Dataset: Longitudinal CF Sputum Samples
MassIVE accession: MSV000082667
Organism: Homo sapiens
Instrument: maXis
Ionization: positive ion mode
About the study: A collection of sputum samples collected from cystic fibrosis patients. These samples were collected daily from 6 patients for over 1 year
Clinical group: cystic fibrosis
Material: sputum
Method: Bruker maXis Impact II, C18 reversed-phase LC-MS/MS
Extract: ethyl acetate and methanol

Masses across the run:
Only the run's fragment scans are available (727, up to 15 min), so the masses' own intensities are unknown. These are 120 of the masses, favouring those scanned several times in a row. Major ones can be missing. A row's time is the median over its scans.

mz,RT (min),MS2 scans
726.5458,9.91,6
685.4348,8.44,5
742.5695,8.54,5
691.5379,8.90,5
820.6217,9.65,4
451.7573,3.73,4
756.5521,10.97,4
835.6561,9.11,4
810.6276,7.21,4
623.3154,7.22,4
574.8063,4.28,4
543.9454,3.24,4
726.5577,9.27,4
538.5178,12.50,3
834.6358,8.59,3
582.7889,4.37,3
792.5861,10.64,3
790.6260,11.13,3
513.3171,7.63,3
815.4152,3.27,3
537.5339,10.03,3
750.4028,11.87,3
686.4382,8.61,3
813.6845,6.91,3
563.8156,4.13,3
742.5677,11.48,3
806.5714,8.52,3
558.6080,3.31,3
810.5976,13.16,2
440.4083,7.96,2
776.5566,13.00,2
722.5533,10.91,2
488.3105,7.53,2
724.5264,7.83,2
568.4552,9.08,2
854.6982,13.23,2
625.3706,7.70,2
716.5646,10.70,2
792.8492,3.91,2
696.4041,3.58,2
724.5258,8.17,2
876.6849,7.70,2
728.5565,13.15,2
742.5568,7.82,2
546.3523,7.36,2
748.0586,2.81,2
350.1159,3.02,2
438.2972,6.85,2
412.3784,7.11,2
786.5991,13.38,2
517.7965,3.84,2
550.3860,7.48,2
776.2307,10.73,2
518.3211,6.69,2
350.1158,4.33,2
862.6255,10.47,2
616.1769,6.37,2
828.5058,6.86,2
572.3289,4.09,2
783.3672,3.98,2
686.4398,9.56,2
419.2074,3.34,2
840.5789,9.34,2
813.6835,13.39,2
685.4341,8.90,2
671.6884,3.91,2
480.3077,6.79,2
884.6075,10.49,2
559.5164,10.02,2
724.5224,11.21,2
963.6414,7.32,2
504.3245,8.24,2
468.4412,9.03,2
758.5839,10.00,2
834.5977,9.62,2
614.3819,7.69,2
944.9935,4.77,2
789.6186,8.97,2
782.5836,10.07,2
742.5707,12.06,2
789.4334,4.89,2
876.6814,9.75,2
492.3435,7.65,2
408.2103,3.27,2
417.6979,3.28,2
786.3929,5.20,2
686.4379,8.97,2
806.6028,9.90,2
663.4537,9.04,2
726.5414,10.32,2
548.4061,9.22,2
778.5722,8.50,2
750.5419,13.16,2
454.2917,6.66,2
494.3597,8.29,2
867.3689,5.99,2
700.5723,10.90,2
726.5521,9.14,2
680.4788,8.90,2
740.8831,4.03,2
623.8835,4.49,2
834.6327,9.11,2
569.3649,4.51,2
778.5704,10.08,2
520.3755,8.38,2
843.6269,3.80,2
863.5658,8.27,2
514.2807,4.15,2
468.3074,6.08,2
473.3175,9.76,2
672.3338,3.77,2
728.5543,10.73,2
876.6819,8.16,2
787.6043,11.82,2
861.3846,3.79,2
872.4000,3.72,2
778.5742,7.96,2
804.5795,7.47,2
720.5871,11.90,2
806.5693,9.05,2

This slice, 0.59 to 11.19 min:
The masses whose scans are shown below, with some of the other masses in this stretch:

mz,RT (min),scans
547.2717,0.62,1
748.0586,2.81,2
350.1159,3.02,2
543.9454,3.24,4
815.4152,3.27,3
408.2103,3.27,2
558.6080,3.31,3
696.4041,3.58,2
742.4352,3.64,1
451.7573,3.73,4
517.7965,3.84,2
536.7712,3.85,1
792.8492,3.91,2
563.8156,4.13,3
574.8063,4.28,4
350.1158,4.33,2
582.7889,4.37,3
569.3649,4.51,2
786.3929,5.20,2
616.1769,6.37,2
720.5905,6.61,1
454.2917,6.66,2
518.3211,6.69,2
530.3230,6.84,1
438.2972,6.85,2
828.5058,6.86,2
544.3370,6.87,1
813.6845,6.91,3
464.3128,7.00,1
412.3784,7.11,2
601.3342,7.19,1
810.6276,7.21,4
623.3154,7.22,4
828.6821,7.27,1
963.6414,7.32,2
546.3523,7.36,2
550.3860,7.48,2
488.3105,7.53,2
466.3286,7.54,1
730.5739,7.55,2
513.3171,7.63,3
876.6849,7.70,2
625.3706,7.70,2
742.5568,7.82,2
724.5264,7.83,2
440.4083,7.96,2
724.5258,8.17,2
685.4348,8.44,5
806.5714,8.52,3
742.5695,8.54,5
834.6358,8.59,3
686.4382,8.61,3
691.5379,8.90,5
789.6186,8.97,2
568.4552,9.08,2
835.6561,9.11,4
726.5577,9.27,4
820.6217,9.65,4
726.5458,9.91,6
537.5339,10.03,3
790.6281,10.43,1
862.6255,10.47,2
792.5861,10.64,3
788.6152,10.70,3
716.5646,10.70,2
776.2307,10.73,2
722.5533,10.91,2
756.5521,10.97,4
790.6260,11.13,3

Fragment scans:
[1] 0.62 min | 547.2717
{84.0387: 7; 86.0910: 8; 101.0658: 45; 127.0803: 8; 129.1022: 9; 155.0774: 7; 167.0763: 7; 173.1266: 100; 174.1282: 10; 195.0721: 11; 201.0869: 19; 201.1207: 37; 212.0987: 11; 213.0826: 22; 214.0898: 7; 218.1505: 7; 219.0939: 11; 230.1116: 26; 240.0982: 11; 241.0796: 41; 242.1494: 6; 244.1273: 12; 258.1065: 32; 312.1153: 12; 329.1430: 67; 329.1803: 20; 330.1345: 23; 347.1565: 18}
Likely formula C22H38N6O10 ([M+H]+, ion C22H39N6O10+).
Fragment ions:
347.1565 = C13H23N4O7+
244.1273 = C10H18N3O4+
242.1494 = C11H20N3O3+
240.0982 = C10H14N3O4+
218.1505 = C9H20N3O3+
213.0826 = C4H13N4O6+
195.0721 = C4H11N4O5+
129.1022 = C6H13N2O+

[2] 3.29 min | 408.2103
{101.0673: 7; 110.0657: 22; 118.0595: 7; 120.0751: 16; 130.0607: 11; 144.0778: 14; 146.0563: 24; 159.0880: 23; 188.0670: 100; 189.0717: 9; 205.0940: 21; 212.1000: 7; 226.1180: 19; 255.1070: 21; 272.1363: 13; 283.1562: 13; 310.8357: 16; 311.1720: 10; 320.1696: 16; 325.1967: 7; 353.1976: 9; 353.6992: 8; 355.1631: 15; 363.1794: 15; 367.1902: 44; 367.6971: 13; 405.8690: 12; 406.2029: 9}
Ion formula probably C18H31N3NaO6+. Another ion of the same compound would help confirm this.
Fragment ions:
325.1967 = C16H30NaO5+
212.1000 = C7H15N3NaO3+
205.0940 = C9H14N2NaO2+
159.0880 = C8H12N2Na+
130.0607 = C4H8N3O2+
120.0751 = C3H10N3O2+
118.0595 = C3H8N3O2+

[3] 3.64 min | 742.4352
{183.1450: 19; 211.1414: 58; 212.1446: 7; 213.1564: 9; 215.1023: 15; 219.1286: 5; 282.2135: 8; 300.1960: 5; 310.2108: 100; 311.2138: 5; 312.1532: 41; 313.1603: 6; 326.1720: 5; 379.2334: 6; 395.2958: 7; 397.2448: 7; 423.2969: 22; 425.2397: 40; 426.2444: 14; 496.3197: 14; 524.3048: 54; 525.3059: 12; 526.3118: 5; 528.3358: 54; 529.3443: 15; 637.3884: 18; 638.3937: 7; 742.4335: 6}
Likely formula C34H59N7O11 ([M+H]+, ion C34H60N7O11+).
Fragment ions:
742.4335 = precursor
637.3884 = C31H53N6O8+
310.2108 = C16H28N3O3+
282.2135 = C10H28N5O4+

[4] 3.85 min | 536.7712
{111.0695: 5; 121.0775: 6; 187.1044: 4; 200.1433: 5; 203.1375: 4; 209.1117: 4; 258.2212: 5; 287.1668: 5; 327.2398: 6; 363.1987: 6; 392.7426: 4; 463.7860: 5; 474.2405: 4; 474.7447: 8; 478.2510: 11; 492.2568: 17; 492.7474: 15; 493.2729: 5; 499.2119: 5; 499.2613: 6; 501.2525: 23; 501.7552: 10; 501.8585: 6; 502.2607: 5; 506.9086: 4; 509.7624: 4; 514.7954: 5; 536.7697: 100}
Precursor loses HCN to 509.7624.

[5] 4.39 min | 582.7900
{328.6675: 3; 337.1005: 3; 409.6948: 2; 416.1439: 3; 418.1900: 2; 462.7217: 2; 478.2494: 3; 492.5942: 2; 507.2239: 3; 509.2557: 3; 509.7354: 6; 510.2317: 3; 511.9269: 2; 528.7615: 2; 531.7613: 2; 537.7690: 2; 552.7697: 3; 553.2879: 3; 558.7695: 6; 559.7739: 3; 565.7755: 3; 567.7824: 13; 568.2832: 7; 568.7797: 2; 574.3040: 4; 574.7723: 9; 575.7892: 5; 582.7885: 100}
Precursor loses CH3NO to 537.7690, 3 H2O to 528.7615.

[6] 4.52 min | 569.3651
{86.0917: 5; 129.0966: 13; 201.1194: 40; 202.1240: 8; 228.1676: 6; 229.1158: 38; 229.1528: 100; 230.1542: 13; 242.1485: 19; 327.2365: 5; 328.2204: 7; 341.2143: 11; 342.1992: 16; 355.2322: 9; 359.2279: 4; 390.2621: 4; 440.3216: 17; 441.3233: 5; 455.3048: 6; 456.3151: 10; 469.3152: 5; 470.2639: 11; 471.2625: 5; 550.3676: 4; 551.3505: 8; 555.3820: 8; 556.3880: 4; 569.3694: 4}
Likely formula C27H48N6O7 ([M+H]+, ion C27H49N6O7+). This scan alone may not settle the call.
Fragment ions:
569.3694 = precursor
551.3505 = C27H47N6O6+
456.3151 = C22H42N5O5+
440.3216 = C22H42N5O4+
242.1485 = C11H20N3O3+

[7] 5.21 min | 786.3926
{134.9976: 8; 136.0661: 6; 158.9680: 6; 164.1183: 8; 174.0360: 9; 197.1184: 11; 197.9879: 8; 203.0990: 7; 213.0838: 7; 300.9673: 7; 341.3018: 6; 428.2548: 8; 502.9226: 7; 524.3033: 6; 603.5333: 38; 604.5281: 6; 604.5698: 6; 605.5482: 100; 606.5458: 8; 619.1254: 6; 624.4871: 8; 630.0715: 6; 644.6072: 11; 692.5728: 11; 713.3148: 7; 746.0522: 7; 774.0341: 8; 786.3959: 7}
Ion formula probably C43H53N7NaO6+. Another ion of the same compound would help confirm this. Some main peaks are unassigned, so the spectrum may be mixed.

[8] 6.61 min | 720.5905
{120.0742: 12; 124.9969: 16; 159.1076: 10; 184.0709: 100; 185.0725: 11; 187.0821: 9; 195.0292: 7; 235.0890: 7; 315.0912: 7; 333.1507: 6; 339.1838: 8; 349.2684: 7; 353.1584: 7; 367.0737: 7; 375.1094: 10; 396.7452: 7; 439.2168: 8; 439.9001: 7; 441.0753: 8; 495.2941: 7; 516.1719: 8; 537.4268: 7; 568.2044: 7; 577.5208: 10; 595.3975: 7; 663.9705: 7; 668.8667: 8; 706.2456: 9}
[M+H]+ of PC O-32:0, C40H82NO7P (rule-based lipid annotation).
Fragment ions:
577.5208 = C37H69O4+
537.4268 = C29H62O6P+

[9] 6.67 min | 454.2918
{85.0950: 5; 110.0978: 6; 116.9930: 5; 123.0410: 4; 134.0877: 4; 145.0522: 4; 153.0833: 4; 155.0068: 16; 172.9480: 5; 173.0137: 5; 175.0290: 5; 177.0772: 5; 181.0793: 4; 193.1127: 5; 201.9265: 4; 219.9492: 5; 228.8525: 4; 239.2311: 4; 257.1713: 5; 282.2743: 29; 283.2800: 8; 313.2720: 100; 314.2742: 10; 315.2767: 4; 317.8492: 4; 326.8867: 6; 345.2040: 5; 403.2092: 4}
Lipid: LPE 16:0 (C21H44NO7P, [M+H]+).
Fragment ions:
345.2040 = C14H34O7P+
313.2720 = C19H37O3+

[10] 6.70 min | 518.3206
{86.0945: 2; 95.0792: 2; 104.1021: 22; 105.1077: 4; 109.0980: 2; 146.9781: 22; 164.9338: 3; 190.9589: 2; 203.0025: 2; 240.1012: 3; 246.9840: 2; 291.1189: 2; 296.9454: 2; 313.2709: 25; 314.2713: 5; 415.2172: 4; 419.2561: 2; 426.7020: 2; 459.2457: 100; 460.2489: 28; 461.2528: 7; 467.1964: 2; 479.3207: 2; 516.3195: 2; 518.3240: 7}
Ion formula C24H50NNaO7P+; adduct and structure open.
Fragment ions:
459.2457 = C21H41NaO7P+
313.2709 = C19H37O3+

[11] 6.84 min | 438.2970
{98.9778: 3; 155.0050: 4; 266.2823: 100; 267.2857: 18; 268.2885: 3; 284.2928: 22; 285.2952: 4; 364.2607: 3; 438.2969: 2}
C21H44NO6P, [M+H]+: LPE O-16:1 or an isomer (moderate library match).
Fragment ions:
438.2969 = precursor
364.2607 = C18H39NO4P+
284.2928 = C18H38NO+
266.2823 = C18H36N+

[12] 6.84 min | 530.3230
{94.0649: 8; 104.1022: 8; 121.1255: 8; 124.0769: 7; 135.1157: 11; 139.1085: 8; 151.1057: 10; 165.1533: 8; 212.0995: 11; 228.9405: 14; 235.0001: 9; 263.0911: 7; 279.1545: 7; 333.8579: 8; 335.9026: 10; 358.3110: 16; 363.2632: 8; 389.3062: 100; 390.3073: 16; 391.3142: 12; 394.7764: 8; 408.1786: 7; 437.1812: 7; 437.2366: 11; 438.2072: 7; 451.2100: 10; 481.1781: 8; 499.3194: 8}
Fragments are those of a lysophosphatidylethanolamine. Mass fits LPE 22:4, C27H48NO7P, as [M+H]+.
Fragment ions:
389.3062 = C25H41O3+
363.2632 = C19H40O4P+
358.3110 = C24H40NO+
135.1157 = C10H15+
124.0769 = C7H10NO+
94.0649 = C6H8N+

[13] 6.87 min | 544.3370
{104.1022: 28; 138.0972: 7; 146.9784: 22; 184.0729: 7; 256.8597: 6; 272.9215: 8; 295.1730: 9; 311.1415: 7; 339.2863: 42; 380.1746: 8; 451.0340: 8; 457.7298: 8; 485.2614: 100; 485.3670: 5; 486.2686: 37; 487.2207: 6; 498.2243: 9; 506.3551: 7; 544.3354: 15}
Likely formula C26H52NO7P ([M+Na]+, ion C26H52NNaO7P+). Likely class: Glycerophospholipids.
Fragment ions:
544.3354 = precursor
485.2614 = C23H43NaO7P+

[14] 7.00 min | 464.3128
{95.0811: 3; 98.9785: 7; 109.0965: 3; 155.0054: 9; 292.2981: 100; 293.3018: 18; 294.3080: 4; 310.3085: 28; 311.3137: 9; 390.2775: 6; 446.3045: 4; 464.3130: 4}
C23H46NO6P, [M+H]+: LPE O-18:2 or an isomer (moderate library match).
Fragment ions:
464.3130 = precursor
446.3045 = C23H45NO5P+
390.2775 = C20H41NO4P+
310.3085 = C20H40NO+
292.2981 = C20H38N+

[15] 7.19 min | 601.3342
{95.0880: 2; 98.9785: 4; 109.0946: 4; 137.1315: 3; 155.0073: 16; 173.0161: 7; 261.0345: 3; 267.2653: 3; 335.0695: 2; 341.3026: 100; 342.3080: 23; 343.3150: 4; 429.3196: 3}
Lipid LPI 18:0 (C27H53O12P, [M+H]+); chains and positions are not fixed.
Fragment ions:
341.3026 = C21H41O3+

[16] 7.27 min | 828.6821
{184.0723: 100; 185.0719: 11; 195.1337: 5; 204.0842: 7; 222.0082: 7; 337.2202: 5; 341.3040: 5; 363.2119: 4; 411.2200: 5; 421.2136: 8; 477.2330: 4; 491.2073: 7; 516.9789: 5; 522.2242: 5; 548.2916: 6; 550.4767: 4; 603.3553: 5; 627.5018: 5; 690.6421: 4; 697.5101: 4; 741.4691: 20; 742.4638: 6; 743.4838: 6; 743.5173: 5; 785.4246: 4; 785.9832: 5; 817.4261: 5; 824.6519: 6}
Lipid: PC O-40:2 (C48H94NO7P, [M+H]+). Sum composition; the individual chains are not resolved.
Fragment ions:
341.3040 = C21H41O3+

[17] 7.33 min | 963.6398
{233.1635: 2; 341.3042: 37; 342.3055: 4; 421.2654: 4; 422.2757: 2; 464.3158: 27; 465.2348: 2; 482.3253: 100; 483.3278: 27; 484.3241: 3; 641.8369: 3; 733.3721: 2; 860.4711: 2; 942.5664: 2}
Ion formula C46H97N2O14P2+; adduct and structure open. Likely class: Glycerophospholipids.

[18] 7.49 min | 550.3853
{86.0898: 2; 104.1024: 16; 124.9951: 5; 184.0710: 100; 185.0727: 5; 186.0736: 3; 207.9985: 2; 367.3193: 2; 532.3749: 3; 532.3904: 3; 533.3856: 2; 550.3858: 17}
Ion formula C28H57NO7P+; adduct and structure open.

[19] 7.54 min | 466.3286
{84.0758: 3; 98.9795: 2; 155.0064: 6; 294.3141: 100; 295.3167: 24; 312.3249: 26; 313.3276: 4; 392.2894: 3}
Ion formula C23H49NO6P+; adduct and structure open.
Fragment ions:
312.3249 = C20H42NO+
294.3141 = C20H40N+

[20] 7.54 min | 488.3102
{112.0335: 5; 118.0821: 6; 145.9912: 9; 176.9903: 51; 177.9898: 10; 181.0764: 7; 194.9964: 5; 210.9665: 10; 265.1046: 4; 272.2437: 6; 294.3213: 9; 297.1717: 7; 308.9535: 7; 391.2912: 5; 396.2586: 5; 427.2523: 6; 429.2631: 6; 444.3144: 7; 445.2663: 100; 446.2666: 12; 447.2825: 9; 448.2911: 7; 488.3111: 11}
A weak lead: LPE O-18:1, C23H48NO6P, [M+Na]+.
Fragment ions:
488.3111 = precursor
446.2666 = C20H42NNaO6P+
445.2663 = C21H43NaO6P+
176.9903 = C3H7NaO5P+

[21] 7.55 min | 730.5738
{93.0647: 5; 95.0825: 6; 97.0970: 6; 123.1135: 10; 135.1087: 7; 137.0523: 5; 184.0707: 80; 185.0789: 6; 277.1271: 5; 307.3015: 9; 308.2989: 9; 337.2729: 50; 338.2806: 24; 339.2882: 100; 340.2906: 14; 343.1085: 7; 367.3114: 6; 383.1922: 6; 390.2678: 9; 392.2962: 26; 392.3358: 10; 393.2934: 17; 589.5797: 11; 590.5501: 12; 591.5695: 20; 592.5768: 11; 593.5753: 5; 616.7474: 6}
Ion formula C41H81NO7P+; adduct and structure open. Likely class: Glycerophospholipids.
Fragment ions:
591.5695 = C39H75O3+
590.5501 = C38H72NO3+
339.2882 = C21H39O3+
337.2729 = C21H37O3+
307.3015 = C21H39O+
185.0789 = C9H13O4+

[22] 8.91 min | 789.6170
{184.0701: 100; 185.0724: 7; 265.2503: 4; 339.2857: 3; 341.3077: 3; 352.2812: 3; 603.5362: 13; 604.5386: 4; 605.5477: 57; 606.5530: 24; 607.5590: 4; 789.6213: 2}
Ion formula probably C44H87NO8P+. The selected precursor is its M+1 isotope peak.

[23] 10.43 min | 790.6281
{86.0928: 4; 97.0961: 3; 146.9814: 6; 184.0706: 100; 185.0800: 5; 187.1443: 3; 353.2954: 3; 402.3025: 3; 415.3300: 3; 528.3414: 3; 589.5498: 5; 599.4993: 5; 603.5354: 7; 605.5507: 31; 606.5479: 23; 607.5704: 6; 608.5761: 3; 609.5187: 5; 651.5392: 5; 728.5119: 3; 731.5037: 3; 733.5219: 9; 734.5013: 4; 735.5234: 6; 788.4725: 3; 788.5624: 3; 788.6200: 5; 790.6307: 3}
Ion formula C44H89NO8P+; adduct and structure open.

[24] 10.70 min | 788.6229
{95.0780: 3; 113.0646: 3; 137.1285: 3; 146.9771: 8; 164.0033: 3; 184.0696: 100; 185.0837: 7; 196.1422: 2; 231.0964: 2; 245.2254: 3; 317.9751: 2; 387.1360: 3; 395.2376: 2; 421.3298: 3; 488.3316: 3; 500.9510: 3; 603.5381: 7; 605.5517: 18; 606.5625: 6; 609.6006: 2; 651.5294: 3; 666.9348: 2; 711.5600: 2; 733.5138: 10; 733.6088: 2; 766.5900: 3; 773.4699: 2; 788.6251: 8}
Ion formula C44H87NO8P+; adduct and structure open. This scan alone may not settle the call.

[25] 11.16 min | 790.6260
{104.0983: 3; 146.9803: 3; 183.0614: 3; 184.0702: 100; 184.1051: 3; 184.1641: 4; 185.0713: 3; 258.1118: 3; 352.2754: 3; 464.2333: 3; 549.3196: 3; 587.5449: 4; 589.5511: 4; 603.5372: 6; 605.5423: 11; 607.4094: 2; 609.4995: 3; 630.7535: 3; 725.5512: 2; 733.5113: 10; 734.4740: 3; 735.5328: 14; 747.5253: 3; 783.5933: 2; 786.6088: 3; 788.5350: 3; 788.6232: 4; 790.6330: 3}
Ion formula probably C44H89NO8P+.

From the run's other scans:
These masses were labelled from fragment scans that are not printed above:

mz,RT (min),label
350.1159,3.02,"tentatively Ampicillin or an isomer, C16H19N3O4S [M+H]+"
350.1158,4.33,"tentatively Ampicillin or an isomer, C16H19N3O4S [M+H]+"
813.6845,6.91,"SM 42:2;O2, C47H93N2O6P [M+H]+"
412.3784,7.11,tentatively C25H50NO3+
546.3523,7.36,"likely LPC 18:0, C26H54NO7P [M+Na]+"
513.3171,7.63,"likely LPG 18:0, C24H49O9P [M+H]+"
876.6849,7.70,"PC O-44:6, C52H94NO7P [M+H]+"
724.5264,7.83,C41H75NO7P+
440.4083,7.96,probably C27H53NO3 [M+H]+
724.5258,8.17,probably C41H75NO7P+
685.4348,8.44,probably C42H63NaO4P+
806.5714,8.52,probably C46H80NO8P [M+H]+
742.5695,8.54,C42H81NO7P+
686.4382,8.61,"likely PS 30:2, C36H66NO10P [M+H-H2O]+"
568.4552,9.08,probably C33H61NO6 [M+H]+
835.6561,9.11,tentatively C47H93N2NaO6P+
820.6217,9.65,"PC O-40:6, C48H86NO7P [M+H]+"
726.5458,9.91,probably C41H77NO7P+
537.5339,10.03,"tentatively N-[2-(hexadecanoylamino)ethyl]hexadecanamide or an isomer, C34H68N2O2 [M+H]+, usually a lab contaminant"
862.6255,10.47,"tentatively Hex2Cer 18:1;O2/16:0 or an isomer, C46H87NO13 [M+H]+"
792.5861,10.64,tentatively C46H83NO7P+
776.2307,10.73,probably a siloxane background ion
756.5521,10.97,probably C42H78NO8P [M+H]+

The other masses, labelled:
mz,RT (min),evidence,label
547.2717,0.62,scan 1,probably C22H38N6O10 [M+H]+
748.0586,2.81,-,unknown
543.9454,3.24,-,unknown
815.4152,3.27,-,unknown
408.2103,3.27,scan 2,tentatively C18H31N3NaO6+
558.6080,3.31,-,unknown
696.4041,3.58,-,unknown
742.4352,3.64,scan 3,probably C34H59N7O11 [M+H]+
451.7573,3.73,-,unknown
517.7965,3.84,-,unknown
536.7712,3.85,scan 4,unknown
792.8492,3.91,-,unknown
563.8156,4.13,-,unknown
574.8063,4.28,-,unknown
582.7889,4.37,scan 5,unknown
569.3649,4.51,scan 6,probably C27H48N6O7 [M+H]+
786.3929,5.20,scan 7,tentatively C43H53N7NaO6+ (the spectrum may be mixed)
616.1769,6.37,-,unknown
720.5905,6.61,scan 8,"PC O-32:0, C40H82NO7P [M+H]+"
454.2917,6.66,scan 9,"LPE 16:0, C21H44NO7P [M+H]+"
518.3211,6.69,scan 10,C24H50NNaO7P+
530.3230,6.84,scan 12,"LPE 22:4, C27H48NO7P [M+H]+"
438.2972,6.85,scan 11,"tentatively LPE O-16:1 or an isomer, C21H44NO6P [M+H]+"
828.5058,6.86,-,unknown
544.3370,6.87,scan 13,probably C26H52NO7P [M+Na]+
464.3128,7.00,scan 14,"tentatively LPE O-18:2 or an isomer, C23H46NO6P [M+H]+"
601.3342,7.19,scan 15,"LPI 18:0, C27H53O12P [M+H]+"
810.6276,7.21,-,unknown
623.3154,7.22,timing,probably [M+Na]+ of the molecule that gives 601.3342 (LPI 18:0)
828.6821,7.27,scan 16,"PC O-40:2, C48H94NO7P [M+H]+"
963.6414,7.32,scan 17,C46H97N2O14P2+
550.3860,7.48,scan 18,C28H57NO7P+
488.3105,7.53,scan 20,"tentatively LPE O-18:1, C23H48NO6P [M+Na]+"
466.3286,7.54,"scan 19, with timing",probably [M+H]+ of the molecule that gives 488.3105 (tentatively LPE O-18:1)
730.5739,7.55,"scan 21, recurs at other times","C41H81NO7P+ (perhaps background, or a peak's tail)"
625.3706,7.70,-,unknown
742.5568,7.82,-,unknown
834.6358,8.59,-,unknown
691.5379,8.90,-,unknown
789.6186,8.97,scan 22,perhaps an isotope peak of C44H87NO8P+
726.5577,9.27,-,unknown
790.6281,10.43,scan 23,probably C44H89NO8P+
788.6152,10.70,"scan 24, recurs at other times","probably C44H87NO8P+ (perhaps background, or a peak's tail)"
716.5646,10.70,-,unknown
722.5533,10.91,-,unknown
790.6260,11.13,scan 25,tentatively C44H89NO8P+

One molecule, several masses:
- At 7.19 min, 2 masses probably come from one molecule, LPI 18:0 (C27H53O12P): 601.3342 [M+H]+ and 623.3154 [M+Na]+.
- At 7.53 min, 2 masses probably come from one molecule, tentatively LPE O-18:1 (C23H48NO6P): 488.3105 [M+Na]+ and 466.3286 [M+H]+.